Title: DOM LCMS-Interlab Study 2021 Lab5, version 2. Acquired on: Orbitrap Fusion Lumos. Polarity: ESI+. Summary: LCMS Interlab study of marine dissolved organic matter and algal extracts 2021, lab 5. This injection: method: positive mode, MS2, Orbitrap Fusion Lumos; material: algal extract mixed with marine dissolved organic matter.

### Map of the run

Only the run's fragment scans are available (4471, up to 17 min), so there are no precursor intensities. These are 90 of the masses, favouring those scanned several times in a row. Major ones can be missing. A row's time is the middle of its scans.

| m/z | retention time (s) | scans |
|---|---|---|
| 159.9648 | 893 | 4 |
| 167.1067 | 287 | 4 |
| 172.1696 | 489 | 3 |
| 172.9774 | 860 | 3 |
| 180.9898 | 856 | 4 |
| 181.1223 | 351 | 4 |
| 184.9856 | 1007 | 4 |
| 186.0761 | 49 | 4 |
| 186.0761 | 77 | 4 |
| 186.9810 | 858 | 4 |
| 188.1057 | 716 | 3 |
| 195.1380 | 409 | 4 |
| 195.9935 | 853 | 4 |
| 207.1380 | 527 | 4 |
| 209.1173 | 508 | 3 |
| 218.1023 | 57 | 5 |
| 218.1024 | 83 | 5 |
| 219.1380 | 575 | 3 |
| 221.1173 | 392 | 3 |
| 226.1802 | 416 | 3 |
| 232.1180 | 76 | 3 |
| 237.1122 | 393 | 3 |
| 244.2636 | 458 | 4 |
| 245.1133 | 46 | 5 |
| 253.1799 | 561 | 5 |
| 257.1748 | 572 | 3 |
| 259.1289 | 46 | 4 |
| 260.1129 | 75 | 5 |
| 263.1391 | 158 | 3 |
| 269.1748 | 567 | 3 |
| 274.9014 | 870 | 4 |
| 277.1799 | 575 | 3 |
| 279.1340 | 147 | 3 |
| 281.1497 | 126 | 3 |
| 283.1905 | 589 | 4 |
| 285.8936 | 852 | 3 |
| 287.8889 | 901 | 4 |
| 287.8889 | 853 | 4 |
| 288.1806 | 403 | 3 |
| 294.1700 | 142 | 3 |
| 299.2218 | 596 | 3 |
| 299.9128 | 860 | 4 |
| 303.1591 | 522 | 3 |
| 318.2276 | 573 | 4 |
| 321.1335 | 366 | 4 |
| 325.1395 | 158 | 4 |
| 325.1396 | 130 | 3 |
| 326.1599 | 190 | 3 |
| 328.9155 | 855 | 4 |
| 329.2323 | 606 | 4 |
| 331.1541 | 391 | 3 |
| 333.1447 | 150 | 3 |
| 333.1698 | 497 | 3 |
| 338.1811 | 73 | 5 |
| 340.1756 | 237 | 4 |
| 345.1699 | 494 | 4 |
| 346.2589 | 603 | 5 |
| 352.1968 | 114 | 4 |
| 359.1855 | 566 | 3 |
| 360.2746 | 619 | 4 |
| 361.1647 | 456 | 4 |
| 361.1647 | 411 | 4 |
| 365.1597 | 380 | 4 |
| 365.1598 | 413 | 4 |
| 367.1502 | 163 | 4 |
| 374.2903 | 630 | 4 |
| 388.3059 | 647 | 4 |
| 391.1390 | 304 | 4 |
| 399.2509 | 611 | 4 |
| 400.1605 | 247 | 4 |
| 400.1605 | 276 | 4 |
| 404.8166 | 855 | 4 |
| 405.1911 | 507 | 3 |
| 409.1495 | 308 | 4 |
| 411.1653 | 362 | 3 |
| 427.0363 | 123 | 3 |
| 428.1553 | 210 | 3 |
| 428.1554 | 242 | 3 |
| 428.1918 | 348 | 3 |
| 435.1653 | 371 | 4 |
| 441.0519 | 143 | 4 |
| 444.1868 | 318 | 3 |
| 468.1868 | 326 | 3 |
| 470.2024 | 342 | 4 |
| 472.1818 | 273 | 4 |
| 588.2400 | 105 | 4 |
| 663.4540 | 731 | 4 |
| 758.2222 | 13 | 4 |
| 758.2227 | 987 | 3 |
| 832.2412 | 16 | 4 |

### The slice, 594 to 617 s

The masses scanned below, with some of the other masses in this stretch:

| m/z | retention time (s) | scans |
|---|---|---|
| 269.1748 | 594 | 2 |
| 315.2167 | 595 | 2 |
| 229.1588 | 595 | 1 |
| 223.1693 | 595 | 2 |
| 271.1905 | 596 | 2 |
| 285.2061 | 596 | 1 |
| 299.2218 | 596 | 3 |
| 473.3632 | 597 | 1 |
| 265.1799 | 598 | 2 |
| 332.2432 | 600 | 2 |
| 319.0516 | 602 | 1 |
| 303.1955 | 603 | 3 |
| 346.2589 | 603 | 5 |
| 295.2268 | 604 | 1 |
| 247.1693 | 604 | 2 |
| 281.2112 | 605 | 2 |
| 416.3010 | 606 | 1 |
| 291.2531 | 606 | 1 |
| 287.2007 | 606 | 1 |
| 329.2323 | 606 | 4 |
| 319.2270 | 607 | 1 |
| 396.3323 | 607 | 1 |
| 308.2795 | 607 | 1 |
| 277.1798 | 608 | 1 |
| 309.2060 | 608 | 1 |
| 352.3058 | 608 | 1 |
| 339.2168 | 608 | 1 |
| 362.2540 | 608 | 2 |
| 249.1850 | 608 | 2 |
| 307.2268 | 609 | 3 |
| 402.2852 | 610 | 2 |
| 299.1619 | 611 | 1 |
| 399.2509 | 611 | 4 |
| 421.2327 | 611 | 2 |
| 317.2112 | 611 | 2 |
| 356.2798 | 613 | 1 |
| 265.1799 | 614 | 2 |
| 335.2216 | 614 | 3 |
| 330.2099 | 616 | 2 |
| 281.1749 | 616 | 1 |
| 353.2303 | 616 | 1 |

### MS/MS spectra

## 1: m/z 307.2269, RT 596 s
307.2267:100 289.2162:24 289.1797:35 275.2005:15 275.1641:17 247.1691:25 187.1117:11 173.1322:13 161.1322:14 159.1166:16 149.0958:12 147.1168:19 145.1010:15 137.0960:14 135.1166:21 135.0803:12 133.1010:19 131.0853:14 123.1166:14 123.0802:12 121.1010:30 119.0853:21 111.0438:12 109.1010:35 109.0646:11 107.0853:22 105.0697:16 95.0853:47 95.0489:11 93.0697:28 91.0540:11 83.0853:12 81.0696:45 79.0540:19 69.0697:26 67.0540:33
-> Composition C19H31O3+; not identified further.
Fragment ions:
  67.0540: C5H7+
  69.0697: C5H9+
  79.0540: C6H7+
  81.0696: C6H9+
  83.0853: C6H11+
  91.0540: C7H7+
  93.0697: C7H9+
  95.0489: C6H7O+
  95.0853: C7H11+
  105.0697: C8H9+
  107.0853: C8H11+
  109.0646: C7H9O+ (loss of C12H22O2)
  109.1010: C8H13+ (loss of C11H18O3)
  111.0438: C6H7O2+ (loss of C13H24O)
  119.0853: C9H11+ (loss of C10H20O3)
  121.1010: C9H13+ (loss of C10H18O3)
  123.0802: C8H11O+ (loss of C11H20O2)
  123.1166: C9H15+ (loss of C10H16O3)
  131.0853: C10H11+ (loss of C9H20O3)
  133.1010: C10H13+ (loss of C9H18O3)
  135.0803: C9H11O+ (loss of C10H20O2)
  135.1166: C10H15+ (loss of C9H16O3)
  137.0960: C9H13O+ (loss of C10H18O2)
  145.1010: C11H13+ (loss of C8H18O3)
  147.1168: C11H15+ (loss of C8H16O3)
  149.0958: C10H13O+ (loss of C9H18O2)
  159.1166: C12H15+ (loss of C7H16O3)
  161.1322: C12H17+ (loss of C7H14O3)
  173.1322: C13H17+ (loss of C6H14O3)
  247.1691: C16H23O2+ (loss of C3H8O)
  275.2005: C18H27O2+ (loss of CH4O)
  289.2162: C19H29O2+ (loss of H2O)
  307.2267: C19H31O3+ precursor

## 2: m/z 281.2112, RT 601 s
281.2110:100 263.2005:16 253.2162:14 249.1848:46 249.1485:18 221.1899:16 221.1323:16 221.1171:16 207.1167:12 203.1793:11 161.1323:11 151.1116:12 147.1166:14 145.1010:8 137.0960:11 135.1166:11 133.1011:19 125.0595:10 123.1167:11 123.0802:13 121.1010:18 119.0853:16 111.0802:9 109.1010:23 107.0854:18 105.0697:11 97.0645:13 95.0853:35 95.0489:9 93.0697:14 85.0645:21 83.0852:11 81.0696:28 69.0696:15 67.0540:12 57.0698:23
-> Composition C17H29O3+; not identified further.
Fragment ions:
  57.0698: C4H9+
  67.0540: C5H7+
  69.0696: C5H9+
  81.0696: C6H9+
  83.0852: C6H11+ (loss of C11H18O3)
  85.0645: C5H9O+ (loss of C12H20O2)
  93.0697: C7H9+ (loss of C10H20O3)
  95.0489: C6H7O+ (loss of C11H22O2)
  95.0853: C7H11+ (loss of C10H18O3)
  97.0645: C6H9O+ (loss of C11H20O2)
  105.0697: C8H9+ (loss of C9H20O3)
  107.0854: C8H11+ (loss of C9H18O3)
  109.1010: C8H13+ (loss of C9H16O3)
  111.0802: C7H11O+ (loss of C10H18O2)
  119.0853: C9H11+ (loss of C8H18O3)
  121.1010: C9H13+ (loss of C8H16O3)
  123.0802: C8H11O+ (loss of C9H18O2)
  123.1167: C9H15+ (loss of C8H14O3)
  125.0595: C7H9O2+ (loss of C10H20O)
  133.1011: C10H13+ (loss of C7H16O3)
  135.1166: C10H15+ (loss of C7H14O3)
  137.0960: C9H13O+ (loss of C8H16O2)
  145.1010: C11H13+
  147.1166: C11H15+ (loss of C6H14O3)
  151.1116: C10H15O+ (loss of C7H14O2)
  161.1323: C12H17+ (loss of C5H12O3)
  203.1793: C15H23+ (loss of C2H6O3)
  221.1899: C15H25O+ (loss of C2H4O2)
  249.1848: C16H25O2+ (loss of CH4O)
  253.2162: C16H29O2+ (loss of CO)
  263.2005: C17H27O2+ (loss of H2O)
  281.2110: C17H29O3+ precursor

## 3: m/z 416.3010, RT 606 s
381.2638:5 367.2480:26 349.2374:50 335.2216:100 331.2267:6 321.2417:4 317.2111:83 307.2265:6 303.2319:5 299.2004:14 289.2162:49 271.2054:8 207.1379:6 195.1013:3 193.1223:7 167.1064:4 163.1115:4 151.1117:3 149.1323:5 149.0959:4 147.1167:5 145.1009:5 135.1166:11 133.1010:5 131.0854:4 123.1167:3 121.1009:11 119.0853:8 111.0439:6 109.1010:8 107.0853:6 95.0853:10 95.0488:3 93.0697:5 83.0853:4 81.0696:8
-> C22H42NO6+; most likely C22H38O6 as [M+NH4]+. No structure assigned.
Fragment ions:
  81.0696: C6H9+
  93.0697: C7H9+
  95.0853: C7H11+
  107.0853: C8H11+
  109.1010: C8H13+
  111.0439: C6H7O2+
  119.0853: C9H11+
  121.1009: C9H13+
  133.1010: C10H13+
  135.1166: C10H15+
  145.1009: C11H13+
  147.1167: C11H15+
  149.0959: C10H13O+
  149.1323: C11H17+
  163.1115: C11H15O+
  167.1064: C10H15O2+
  193.1223: C12H17O2+
  207.1379: C13H19O2+
  271.2054: C19H27O+
  289.2162: C19H29O2+
  299.2004: C20H27O2+
  303.2319: C20H31O2+
  307.2265: C19H31O3+
  317.2111: C20H29O3+
  321.2417: C20H33O3+
  331.2267: C21H31O3+
  335.2216: C20H31O4+
  349.2374: C21H33O4+
  367.2480: C21H35O5+
  381.2638: C22H37O5+ (loss of H2O + NH3)

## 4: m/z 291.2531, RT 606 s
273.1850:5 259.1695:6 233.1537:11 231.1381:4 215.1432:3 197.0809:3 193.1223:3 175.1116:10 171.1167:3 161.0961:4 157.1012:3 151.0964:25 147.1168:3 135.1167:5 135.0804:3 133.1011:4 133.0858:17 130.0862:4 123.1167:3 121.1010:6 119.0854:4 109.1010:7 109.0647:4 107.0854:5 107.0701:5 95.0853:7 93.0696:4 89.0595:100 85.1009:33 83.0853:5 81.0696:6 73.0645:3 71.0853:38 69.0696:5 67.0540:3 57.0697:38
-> Tentatively 2-[2-(2-decoxyethoxy)ethoxy]ethanol, CCCCCCCCCCOCCOCCOCCO or a related isomer (C16H34O4, [M+H]+). Class: Organooxygen compounds.
Fragment ions:
  57.0697: C4H9+
  69.0696: C5H9+
  71.0853: C5H11+
  81.0696: C6H9+
  83.0853: C6H11+
  85.1009: C6H13+
  93.0696: C7H9+
  95.0853: C7H11+
  107.0701: C4H11O3+ (loss of C12H24O)
  107.0854: C8H11+
  109.1010: C8H13+
  119.0854: C9H11+
  121.1010: C9H13+
  135.1167: C10H15+
  151.0964: C6H15O4+ (loss of C10H20)

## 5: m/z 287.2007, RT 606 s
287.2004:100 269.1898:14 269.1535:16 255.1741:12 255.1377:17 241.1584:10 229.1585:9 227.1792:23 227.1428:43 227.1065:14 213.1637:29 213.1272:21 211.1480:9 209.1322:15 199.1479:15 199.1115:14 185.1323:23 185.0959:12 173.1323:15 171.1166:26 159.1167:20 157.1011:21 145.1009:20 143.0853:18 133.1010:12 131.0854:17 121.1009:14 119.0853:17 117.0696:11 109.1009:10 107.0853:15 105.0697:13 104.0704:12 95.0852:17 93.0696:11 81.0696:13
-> Composition C19H27O2+; not identified further.
Fragment ions:
  81.0696: C6H9+
  93.0696: C7H9+ (loss of C12H18O2)
  95.0852: C7H11+ (loss of C12H16O2)
  105.0697: C8H9+ (loss of C11H18O2)
  107.0853: C8H11+ (loss of C11H16O2)
  109.1009: C8H13+ (loss of C11H14O2)
  117.0696: C9H9+ (loss of C10H18O2)
  119.0853: C9H11+ (loss of C10H16O2)
  121.1009: C9H13+ (loss of C10H14O2)
  131.0854: C10H11+ (loss of C9H16O2)
  133.1010: C10H13+ (loss of C9H14O2)
  143.0853: C11H11+ (loss of C8H16O2)
  145.1009: C11H13+ (loss of C8H14O2)
  157.1011: C12H13+ (loss of C7H14O2)
  159.1167: C12H15+ (loss of C7H12O2)
  171.1166: C13H15+ (loss of C6H12O2)
  173.1323: C13H17+ (loss of C6H10O2)
  185.0959: C13H13O+ (loss of C6H14O)
  185.1323: C14H17+ (loss of C5H10O2)
  199.1115: C14H15O+ (loss of C5H12O)
  199.1479: C15H19+ (loss of C4H8O2)
  209.1322: C16H17+
  211.1480: C16H19+ (loss of C3H8O2)
  213.1272: C15H17O+ (loss of C4H10O)
  213.1637: C16H21+ (loss of C3H6O2)
  227.1428: C16H19O+ (loss of C3H8O)
  227.1792: C17H23+ (loss of C2H4O2)
  229.1585: C16H21O+ (loss of C3H6O)
  241.1584: C17H21O+ (loss of C2H6O)
  255.1741: C18H23O+ (loss of CH4O)
  269.1898: C19H25O+ (loss of H2O)
  287.2004: C19H27O2+ precursor

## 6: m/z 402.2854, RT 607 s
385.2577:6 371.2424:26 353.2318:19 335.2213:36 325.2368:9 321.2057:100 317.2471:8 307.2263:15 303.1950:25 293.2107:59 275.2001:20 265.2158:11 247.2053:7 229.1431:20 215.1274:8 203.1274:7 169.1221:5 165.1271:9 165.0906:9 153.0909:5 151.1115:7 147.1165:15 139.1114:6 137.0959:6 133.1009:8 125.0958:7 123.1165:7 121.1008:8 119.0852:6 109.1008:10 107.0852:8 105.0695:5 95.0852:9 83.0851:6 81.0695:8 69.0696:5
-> C21H40NO6+; most likely C21H36O6 as [M+NH4]+. No structure assigned.
Fragment ions:
  69.0696: C5H9+
  81.0695: C6H9+
  83.0851: C6H11+
  95.0852: C7H11+
  105.0695: C8H9+
  107.0852: C8H11+
  109.1008: C8H13+
  119.0852: C9H11+
  121.1008: C9H13+
  123.1165: C9H15+
  125.0958: C8H13O+
  133.1009: C10H13+
  137.0959: C9H13O+
  139.1114: C9H15O+
  147.1165: C11H15+
  151.1115: C10H15O+
  153.0909: C9H13O2+
  165.0906: C10H13O2+
  165.1271: C11H17O+
  169.1221: C10H17O2+
  203.1274: C10H19O4+ (loss of C11H21NO2)
  215.1274: C11H19O4+ (loss of C10H21NO2)
  229.1431: C12H21O4+ (loss of C9H19NO2)
  265.2158: C17H29O2+ (loss of C4H11NO4)
  275.2001: C18H27O2+
  293.2107: C18H29O3+
  303.1950: C19H27O3+
  307.2263: C19H31O3+
  321.2057: C19H29O4+
  325.2368: C19H33O4+ (loss of C2H7NO2)
  335.2213: C20H31O4+
  353.2318: C20H33O5+
  371.2424: C20H35O6+ (loss of CH5N)
  385.2577: C21H37O6+ (loss of NH3)

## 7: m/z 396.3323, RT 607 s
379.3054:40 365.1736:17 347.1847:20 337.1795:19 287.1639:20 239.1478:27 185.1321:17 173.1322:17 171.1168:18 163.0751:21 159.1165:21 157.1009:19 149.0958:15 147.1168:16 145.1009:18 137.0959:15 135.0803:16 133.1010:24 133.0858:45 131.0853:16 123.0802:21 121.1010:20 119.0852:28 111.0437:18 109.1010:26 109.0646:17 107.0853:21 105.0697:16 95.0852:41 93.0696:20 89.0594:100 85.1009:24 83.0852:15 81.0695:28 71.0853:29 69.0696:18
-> Precursor loses NH3 to 379.3054. By mass alone: 173.1322 C13H17+, 171.1168 C13H15+, 159.1165 C12H15+, 157.1009 C12H13+, 149.0958 C10H13O+, 147.1168 C11H15+, 145.1009 C11H13+, 137.0959 C9H13O+, 135.0803 C9H11O+, 133.1010 C10H13+, 133.0858 C6H13O3+, 131.0853 C10H11+, 123.0802 C8H11O+, 121.1010 C9H13+, 119.0852 C9H11+, 111.0437 C6H7O2+, 109.1010 C8H13+, 109.0646 C7H9O+, 107.0853 C8H11+, 105.0697 C8H9+, 95.0852 C7H11+, 93.0696 C7H9+, 89.0594 C4H9O2+, 85.1009 C6H13+, 83.0852 C6H11+, 81.0695 C6H9+, 71.0853 C5H11+, 69.0696 C5H9+. Commonly read as 133.0858 (polyethylene glycol unit), 89.0594 (polyethylene glycol unit), though other structures fit.

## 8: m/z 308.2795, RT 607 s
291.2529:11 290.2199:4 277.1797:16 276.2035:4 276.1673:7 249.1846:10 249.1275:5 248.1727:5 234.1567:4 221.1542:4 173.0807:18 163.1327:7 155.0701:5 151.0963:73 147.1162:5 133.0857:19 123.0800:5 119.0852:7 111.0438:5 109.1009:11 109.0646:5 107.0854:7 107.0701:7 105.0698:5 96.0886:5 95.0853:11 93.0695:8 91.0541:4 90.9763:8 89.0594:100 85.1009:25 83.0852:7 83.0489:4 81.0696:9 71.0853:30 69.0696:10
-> Appears at about the same time as scan 4, and the two masses fit one molecule, C16H34O4, as [M+H]+ there and [M+NH4]+ here. The ion is then C16H38NO4+.
Fragment ions:
  69.0696: C5H9+
  71.0853: C5H11+
  81.0696: C6H9+
  83.0852: C6H11+
  85.1009: C6H13+
  91.0541: C7H7+
  93.0695: C7H9+
  95.0853: C7H11+
  105.0698: C8H9+
  107.0701: C4H11O3+
  107.0854: C8H11+
  109.0646: C7H9O+
  109.1009: C8H13+
  119.0852: C9H11+
  123.0800: C8H11O+
  147.1162: C11H15+
  151.0963: C6H15O4+ (loss of C10H23N)
  163.1327: C8H19O3+ (loss of C8H19NO)
  291.2529: C16H35O4+ (loss of NH3)
Chance of each structure for C16H34O4 [M+NH4]+:
  0.11 2-[2-(2-decoxyethoxy)ethoxy]ethanol, CCCCCCCCCCOCCOCCOCCO
  0.89 other

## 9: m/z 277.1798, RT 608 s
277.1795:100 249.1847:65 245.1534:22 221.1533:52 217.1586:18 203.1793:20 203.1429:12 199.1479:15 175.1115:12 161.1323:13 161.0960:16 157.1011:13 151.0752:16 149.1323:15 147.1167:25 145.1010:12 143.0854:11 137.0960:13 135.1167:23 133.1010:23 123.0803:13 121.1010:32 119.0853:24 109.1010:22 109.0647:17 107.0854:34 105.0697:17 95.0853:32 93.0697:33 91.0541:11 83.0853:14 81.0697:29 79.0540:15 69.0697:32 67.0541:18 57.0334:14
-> Composition C17H25O3+; not identified further.
Fragment ions:
  57.0334: C3H5O+
  67.0541: C5H7+
  69.0697: C5H9+
  79.0540: C6H7+ (loss of C11H18O3)
  81.0697: C6H9+ (loss of C11H16O3)
  83.0853: C6H11+ (loss of C11H14O3)
  91.0541: C7H7+ (loss of C10H18O3)
  93.0697: C7H9+ (loss of C10H16O3)
  95.0853: C7H11+ (loss of C10H14O3)
  105.0697: C8H9+ (loss of C9H16O3)
  107.0854: C8H11+ (loss of C9H14O3)
  109.0647: C7H9O+ (loss of C10H16O2)
  109.1010: C8H13+ (loss of C9H12O3)
  119.0853: C9H11+ (loss of C8H14O3)
  121.1010: C9H13+ (loss of C8H12O3)
  123.0803: C8H11O+ (loss of C9H14O2)
  133.1010: C10H13+ (loss of C7H12O3)
  135.1167: C10H15+ (loss of C7H10O3)
  137.0960: C9H13O+ (loss of C8H12O2)
  143.0854: C11H11+ (loss of C6H14O3)
  145.1010: C11H13+ (loss of C6H12O3)
  147.1167: C11H15+ (loss of C6H10O3)
  149.1323: C11H17+ (loss of C6H8O3)
  151.0752: C9H11O2+ (loss of C8H14O)
  157.1011: C12H13+ (loss of C5H12O3)
  161.0960: C11H13O+ (loss of C6H12O2)
  161.1323: C12H17+ (loss of C5H8O3)
  175.1115: C12H15O+ (loss of C5H10O2)
  199.1479: C15H19+ (loss of C2H6O3)
  203.1429: C14H19O+ (loss of C3H6O2)
  203.1793: C15H23+ (loss of C2H2O3)
  217.1586: C15H21O+ (loss of C2H4O2)
  221.1533: C14H21O2+ (loss of C3H4O)
  245.1534: C16H21O2+ (loss of CH4O)
  249.1847: C16H25O2+ (loss of CO)
  277.1795: C17H25O3+ precursor

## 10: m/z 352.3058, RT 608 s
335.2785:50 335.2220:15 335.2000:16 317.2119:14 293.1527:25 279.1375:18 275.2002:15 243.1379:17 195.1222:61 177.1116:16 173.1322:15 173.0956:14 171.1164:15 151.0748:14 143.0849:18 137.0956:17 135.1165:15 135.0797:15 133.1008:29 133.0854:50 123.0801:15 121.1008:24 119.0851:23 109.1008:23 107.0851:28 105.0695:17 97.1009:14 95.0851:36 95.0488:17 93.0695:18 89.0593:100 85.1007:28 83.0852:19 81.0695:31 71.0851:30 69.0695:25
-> Tentative composition C18H42NO5+.
Fragment ions:
  69.0695: C5H9+
  71.0851: C5H11+
  81.0695: C6H9+
  83.0852: C6H11+
  85.1007: C6H13+
  93.0695: C7H9+
  95.0488: C6H7O+
  95.0851: C7H11+
  97.1009: C7H13+
  105.0695: C8H9+
  107.0851: C8H11+
  109.1008: C8H13+
  119.0851: C9H11+
  121.1008: C9H13+
  123.0801: C8H11O+
  133.1008: C10H13+
  135.0797: C9H11O+
  135.1165: C10H15+
  137.0956: C9H13O+
  173.1322: C13H17+
  195.1222: C8H19O5+ (loss of C10H23N)
  335.2785: C18H39O5+ (loss of NH3)

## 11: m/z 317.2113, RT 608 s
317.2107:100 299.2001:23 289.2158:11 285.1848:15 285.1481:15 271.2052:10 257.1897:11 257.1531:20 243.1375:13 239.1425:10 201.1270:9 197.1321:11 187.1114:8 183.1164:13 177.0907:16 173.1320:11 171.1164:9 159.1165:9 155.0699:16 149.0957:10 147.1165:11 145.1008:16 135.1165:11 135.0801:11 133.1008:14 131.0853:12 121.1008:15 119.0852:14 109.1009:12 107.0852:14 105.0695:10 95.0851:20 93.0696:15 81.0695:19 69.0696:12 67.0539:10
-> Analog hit: 7-hydroxy-10-(hydroxymethyl)-4,8,11,15-tetramethylbicyclo[11.2.0]pentadeca-4,8,14-trien-6-one | CC1=CC(=O)C(O)C(C)=CC(CO)C(C)CC2C=C(C)C2CC1 | [M+H-H2O]+ | delta +15.9949 | +O. Ion formula C20H29O3+. The scaffold is a hypothesis.
Fragment ions:
  67.0539: C5H7+
  69.0696: C5H9+
  81.0695: C6H9+
  93.0696: C7H9+
  95.0851: C7H11+
  105.0695: C8H9+
  107.0852: C8H11+
  109.1009: C8H13+
  119.0852: C9H11+ (loss of C11H18O3)
  121.1008: C9H13+ (loss of C11H16O3)
  131.0853: C10H11+ (loss of C10H18O3)
  133.1008: C10H13+ (loss of C10H16O3)
  135.0801: C9H11O+ (loss of C11H18O2)
  135.1165: C10H15+ (loss of C10H14O3)
  145.1008: C11H13+ (loss of C9H16O3)
  147.1165: C11H15+ (loss of C9H14O3)
  149.0957: C10H13O+ (loss of C10H16O2)
  159.1165: C12H15+ (loss of C8H14O3)
  171.1164: C13H15+ (loss of C7H14O3)
  173.1320: C13H17+ (loss of C7H12O3)
  177.0907: C11H13O2+ (loss of C9H16O)
  187.1114: C13H15O+ (loss of C7H14O2)
  201.1270: C14H17O+ (loss of C6H12O2)
  239.1425: C17H19O+
  243.1375: C16H19O2+ (loss of C4H10O)
  257.1531: C17H21O2+ (loss of C3H8O)
  271.2052: C19H27O+ (loss of CH2O2)
  289.2158: C19H29O2+ (loss of CO)
  299.2001: C20H27O2+ (loss of H2O)
  317.2107: C20H29O3+ precursor

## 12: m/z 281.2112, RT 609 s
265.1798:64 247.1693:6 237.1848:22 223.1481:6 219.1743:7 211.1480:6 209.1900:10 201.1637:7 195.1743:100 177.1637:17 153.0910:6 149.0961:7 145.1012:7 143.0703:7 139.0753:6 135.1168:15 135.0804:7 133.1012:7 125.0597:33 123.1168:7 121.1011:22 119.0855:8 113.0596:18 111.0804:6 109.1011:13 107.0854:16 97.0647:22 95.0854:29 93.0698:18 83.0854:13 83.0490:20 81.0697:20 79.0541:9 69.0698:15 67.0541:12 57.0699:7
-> Tentative composition C17H29O3+.
Fragment ions:
  57.0699: C4H9+
  67.0541: C5H7+
  69.0698: C5H9+
  79.0541: C6H7+
  81.0697: C6H9+
  83.0490: C5H7O+ (loss of C12H22O2)
  83.0854: C6H11+ (loss of C11H18O3)
  93.0698: C7H9+ (loss of C10H20O3)
  95.0854: C7H11+ (loss of C10H18O3)
  97.0647: C6H9O+ (loss of C11H20O2)
  107.0854: C8H11+ (loss of C9H18O3)
  109.1011: C8H13+ (loss of C9H16O3)
  111.0804: C7H11O+ (loss of C10H18O2)
  113.0596: C6H9O2+ (loss of C11H20O)
  119.0855: C9H11+ (loss of C8H18O3)
  121.1011: C9H13+ (loss of C8H16O3)
  123.1168: C9H15+ (loss of C8H14O3)
  125.0597: C7H9O2+ (loss of C10H20O)
  133.1012: C10H13+ (loss of C7H16O3)
  135.0804: C9H11O+ (loss of C8H18O2)
  135.1168: C10H15+ (loss of C7H14O3)
  139.0753: C8H11O2+ (loss of C9H18O)
  143.0703: C7H11O3+ (loss of C10H18)
  145.1012: C11H13+
  149.0961: C10H13O+ (loss of C7H16O2)
  153.0910: C9H13O2+ (loss of C8H16O)
  177.1637: C13H21+ (loss of C4H8O3)
  195.1743: C13H23O+ (loss of C4H6O2)
  201.1637: C15H21+
  209.1900: C14H25O+ (loss of C3H4O2)
  211.1480: C16H19+
  219.1743: C15H23O+ (loss of C2H6O2)
  237.1848: C15H25O2+ (loss of C2H4O)
  247.1693: C16H23O2+
  265.1798: C16H25O3+ (loss of CH4)

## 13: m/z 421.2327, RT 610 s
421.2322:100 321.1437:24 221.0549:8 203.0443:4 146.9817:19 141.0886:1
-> C18H39NaO7P+; most likely C18H39O7P as [M+Na]+. No structure assigned.
Fragment ions:
  146.9817: C2H5NaO4P+
  203.0443: C6H13NaO4P+
  221.0549: C6H15NaO5P+
  321.1437: C12H27NaO6P+ (loss of C6H12O)
  421.2322: C18H39NaO7P+ precursor
Chance of each structure for C18H39O7P [M+Na]+:
  0.17 Tri(butoxyethyl)phosphate, CCCCOCCOP(=O)(OCCOCCCC)OCCOCCCC
  0.83 other

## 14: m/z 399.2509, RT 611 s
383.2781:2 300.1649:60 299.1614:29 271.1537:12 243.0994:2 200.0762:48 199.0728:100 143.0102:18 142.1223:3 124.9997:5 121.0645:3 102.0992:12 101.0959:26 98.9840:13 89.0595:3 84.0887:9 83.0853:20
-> Appears at about the same time as scan 13, and the two masses fit one molecule, C18H39O7P, as [M+Na]+ there and [M+H]+ here. Likely Tri(butoxyethyl)phosphate, CCCCOCCOP(=O)(OCCOCCCC)OCCOCCCC (C18H39O7P, [M+H]+). Class: Organic phosphoric acids and derivatives.
Fragment ions:
  83.0853: C6H11+
  98.9840: H4O4P+
  101.0959: C6H13O+
  124.9997: C2H6O4P+
  143.0102: C2H8O5P+
  199.0728: C6H16O5P+
  299.1614: C12H28O6P+ (loss of C6H12O)
Chance of each structure for C18H39O7P [M+H]+:
  0.87 Tri(butoxyethyl)phosphate, CCCCOCCOP(=O)(OCCOCCCC)OCCOCCCC
  0.03 tris[2-(2-methylpropoxy)ethyl] phosphate, CC(C)COCCOP(=O)(OCCOCC(C)C)OCCOCC(C)C
  0.10 other

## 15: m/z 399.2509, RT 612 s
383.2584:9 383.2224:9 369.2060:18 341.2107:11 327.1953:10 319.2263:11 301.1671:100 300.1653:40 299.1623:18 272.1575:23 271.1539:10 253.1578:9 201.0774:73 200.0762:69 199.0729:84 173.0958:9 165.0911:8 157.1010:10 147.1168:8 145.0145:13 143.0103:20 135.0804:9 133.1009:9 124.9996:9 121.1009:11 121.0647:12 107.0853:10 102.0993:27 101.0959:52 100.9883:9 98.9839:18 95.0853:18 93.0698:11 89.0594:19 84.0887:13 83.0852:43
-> Appears at about the same time as scan 13, and the two masses fit one molecule, C18H39O7P, as [M+Na]+ there and [M+H]+ here. So this ion is probably C18H40O7P+.

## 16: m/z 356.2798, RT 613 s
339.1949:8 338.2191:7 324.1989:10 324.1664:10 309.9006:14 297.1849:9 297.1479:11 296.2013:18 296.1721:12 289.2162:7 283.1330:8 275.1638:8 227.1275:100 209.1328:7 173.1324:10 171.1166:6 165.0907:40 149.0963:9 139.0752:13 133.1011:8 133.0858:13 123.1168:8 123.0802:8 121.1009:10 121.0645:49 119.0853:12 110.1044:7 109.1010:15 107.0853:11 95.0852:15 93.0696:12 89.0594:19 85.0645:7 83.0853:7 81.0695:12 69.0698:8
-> C20H38NO4+; most likely C20H34O4 as [M+NH4]+. No structure assigned.
Fragment ions:
  69.0698: C5H9+
  81.0695: C6H9+
  83.0853: C6H11+
  85.0645: C5H9O+
  93.0696: C7H9+
  95.0852: C7H11+
  107.0853: C8H11+
  109.1010: C8H13+
  119.0853: C9H11+
  121.0645: C8H9O+
  121.1009: C9H13+
  123.0802: C8H11O+
  123.1168: C9H15+
  133.1011: C10H13+
  139.0752: C8H11O2+
  149.0963: C10H13O+
  165.0907: C10H13O2+
  171.1166: C13H15+
  173.1324: C13H17+
  227.1275: C12H19O4+ (loss of C8H19N)
  289.2162: C19H29O2+

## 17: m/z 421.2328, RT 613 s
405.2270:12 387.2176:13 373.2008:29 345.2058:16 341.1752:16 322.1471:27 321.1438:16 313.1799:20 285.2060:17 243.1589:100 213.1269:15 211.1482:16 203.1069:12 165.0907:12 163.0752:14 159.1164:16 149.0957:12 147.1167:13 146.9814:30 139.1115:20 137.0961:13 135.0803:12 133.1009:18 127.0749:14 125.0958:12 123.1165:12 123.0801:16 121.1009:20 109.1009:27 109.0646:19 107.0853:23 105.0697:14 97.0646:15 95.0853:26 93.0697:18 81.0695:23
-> Elutes with scan 14, and together they fit one molecule, C18H39O7P, as [M+H]+ there and [M+Na]+ here. Likely Tri(butoxyethyl)phosphate, CCCCOCCOP(=O)(OCCOCCCC)OCCOCCCC (C18H39O7P, [M+Na]+). Class: Organic phosphoric acids and derivatives. This scan alone may not settle the call.
Fragment ions:
  81.0695: C6H9+
  93.0697: C7H9+
  95.0853: C7H11+
  97.0646: C6H9O+
  105.0697: C8H9+
  107.0853: C8H11+
  109.0646: C7H9O+
  109.1009: C8H13+
  121.1009: C9H13+
  123.0801: C8H11O+
  123.1165: C9H15+
  125.0958: C8H13O+
  127.0749: C7H11O2+
  133.1009: C10H13+
  135.0803: C9H11O+
  137.0961: C9H13O+
  139.1115: C9H15O+
  146.9814: C2H5NaO4P+
  147.1167: C11H15+
  149.0957: C10H13O+
  159.1164: C12H15+
  163.0752: C10H11O2+
  165.0907: C10H13O2+
  203.1069: C13H15O2+
  211.1482: C16H19+
  213.1269: C15H17O+
  243.1589: C13H23O4+
  285.2060: C16H29O4+
  321.1438: C12H27NaO6P+ (loss of C6H12O)
Chance of each structure for C18H39O7P [M+Na]+:
  0.80 Tri(butoxyethyl)phosphate, CCCCOCCOP(=O)(OCCOCCCC)OCCOCCCC
  0.20 other

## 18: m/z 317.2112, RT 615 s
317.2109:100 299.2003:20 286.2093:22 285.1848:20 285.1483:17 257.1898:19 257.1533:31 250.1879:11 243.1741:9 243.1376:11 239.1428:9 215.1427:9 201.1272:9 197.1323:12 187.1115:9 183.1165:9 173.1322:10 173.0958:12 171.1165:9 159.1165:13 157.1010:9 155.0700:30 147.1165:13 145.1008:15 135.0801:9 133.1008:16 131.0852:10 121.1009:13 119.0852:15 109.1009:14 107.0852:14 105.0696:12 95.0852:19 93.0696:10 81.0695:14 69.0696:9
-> Composition C20H29O3+; not identified further.
Fragment ions:
  69.0696: C5H9+
  81.0695: C6H9+
  93.0696: C7H9+
  95.0852: C7H11+
  105.0696: C8H9+
  107.0852: C8H11+
  109.1009: C8H13+
  119.0852: C9H11+ (loss of C11H18O3)
  121.1009: C9H13+ (loss of C11H16O3)
  131.0852: C10H11+ (loss of C10H18O3)
  133.1008: C10H13+ (loss of C10H16O3)
  135.0801: C9H11O+ (loss of C11H18O2)
  145.1008: C11H13+ (loss of C9H16O3)
  147.1165: C11H15+ (loss of C9H14O3)
  155.0700: C8H11O3+ (loss of C12H18)
  157.1010: C12H13+ (loss of C8H16O3)
  159.1165: C12H15+ (loss of C8H14O3)
  171.1165: C13H15+ (loss of C7H14O3)
  173.0958: C12H13O+ (loss of C8H16O2)
  173.1322: C13H17+ (loss of C7H12O3)
  183.1165: C14H15+ (loss of C6H14O3)
  187.1115: C13H15O+ (loss of C7H14O2)
  197.1323: C15H17+ (loss of C5H12O3)
  201.1272: C14H17O+ (loss of C6H12O2)
  215.1427: C15H19O+ (loss of C5H10O2)
  239.1428: C17H19O+
  243.1376: C16H19O2+ (loss of C4H10O)
  243.1741: C17H23O+ (loss of C3H6O2)
  257.1533: C17H21O2+ (loss of C3H8O)
  257.1898: C18H25O+ (loss of C2H4O2)
  285.1848: C19H25O2+ (loss of CH4O)
  299.2003: C20H27O2+ (loss of H2O)
  317.2109: C20H29O3+ precursor

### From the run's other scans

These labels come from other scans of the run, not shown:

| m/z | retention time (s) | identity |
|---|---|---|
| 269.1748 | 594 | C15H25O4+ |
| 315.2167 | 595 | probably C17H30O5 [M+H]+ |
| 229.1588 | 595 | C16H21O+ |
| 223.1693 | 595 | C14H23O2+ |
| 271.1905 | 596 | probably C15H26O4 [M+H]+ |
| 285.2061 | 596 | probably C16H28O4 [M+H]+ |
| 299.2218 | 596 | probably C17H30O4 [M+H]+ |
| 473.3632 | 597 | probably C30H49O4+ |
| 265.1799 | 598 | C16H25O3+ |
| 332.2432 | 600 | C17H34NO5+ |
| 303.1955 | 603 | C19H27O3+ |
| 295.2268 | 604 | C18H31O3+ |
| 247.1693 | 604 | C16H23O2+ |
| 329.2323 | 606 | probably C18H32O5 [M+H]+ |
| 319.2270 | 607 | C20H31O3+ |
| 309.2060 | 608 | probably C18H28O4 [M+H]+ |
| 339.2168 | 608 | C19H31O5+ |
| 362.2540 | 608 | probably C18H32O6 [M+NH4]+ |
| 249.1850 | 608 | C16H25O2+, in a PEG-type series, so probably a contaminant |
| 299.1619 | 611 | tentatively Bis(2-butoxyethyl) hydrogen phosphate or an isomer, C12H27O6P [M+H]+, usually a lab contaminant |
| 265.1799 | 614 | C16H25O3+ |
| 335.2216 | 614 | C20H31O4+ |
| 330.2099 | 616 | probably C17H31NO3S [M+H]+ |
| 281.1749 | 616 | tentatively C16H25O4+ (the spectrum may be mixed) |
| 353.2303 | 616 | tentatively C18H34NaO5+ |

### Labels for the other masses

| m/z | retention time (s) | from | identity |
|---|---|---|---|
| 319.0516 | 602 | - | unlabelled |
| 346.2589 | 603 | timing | probably [M+NH4]+ of the molecule that gives 329.2323 (C18H32O5) |
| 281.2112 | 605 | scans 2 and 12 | C17H29O3+ |
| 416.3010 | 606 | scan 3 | probably C22H38O6 [M+NH4]+ |
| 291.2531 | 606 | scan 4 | tentatively 2-[2-(2-decoxyethoxy)ethoxy]ethanol or an isomer, C16H34O4 [M+H]+, usually a lab contaminant |
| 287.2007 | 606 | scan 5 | C19H27O2+ |
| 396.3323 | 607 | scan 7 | unlabelled |
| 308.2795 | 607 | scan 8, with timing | probably [M+NH4]+ of the molecule that gives 291.2531 (tentatively 2-[2-(2-decoxyethoxy)ethoxy]ethanol or an isomer), usually a lab contaminant |
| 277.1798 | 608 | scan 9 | C17H25O3+ |
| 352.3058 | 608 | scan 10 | tentatively C18H42NO5+ |
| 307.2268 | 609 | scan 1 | C19H31O3+ |
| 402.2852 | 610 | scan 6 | probably C21H36O6 [M+NH4]+ |
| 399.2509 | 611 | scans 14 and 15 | likely Tri(butoxyethyl)phosphate, C18H39O7P [M+H]+, usually a lab contaminant |
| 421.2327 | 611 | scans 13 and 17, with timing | probably [M+Na]+ of the molecule that gives 399.2509 (likely Tri(butoxyethyl)phosphate), usually a lab contaminant |
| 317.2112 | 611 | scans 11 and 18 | C20H29O3+ |
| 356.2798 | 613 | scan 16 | probably C20H34O4 [M+NH4]+ |

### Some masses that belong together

- At 606 s, 2 masses probably come from one molecule, tentatively 2-[2-(2-decoxyethoxy)ethoxy]ethanol or an isomer (C16H34O4), usually a lab contaminant: 291.2531 [M+H]+ and 308.2795 [M+NH4]+.
- At 606 s, 2 masses probably come from one molecule, C18H32O5: 329.2323 [M+H]+ and 346.2589 [M+NH4]+.
- At 611 s, 2 masses probably come from one molecule, likely Tri(butoxyethyl)phosphate (C18H39O7P), usually a lab contaminant: 399.2509 [M+H]+ and 421.2327 [M+Na]+.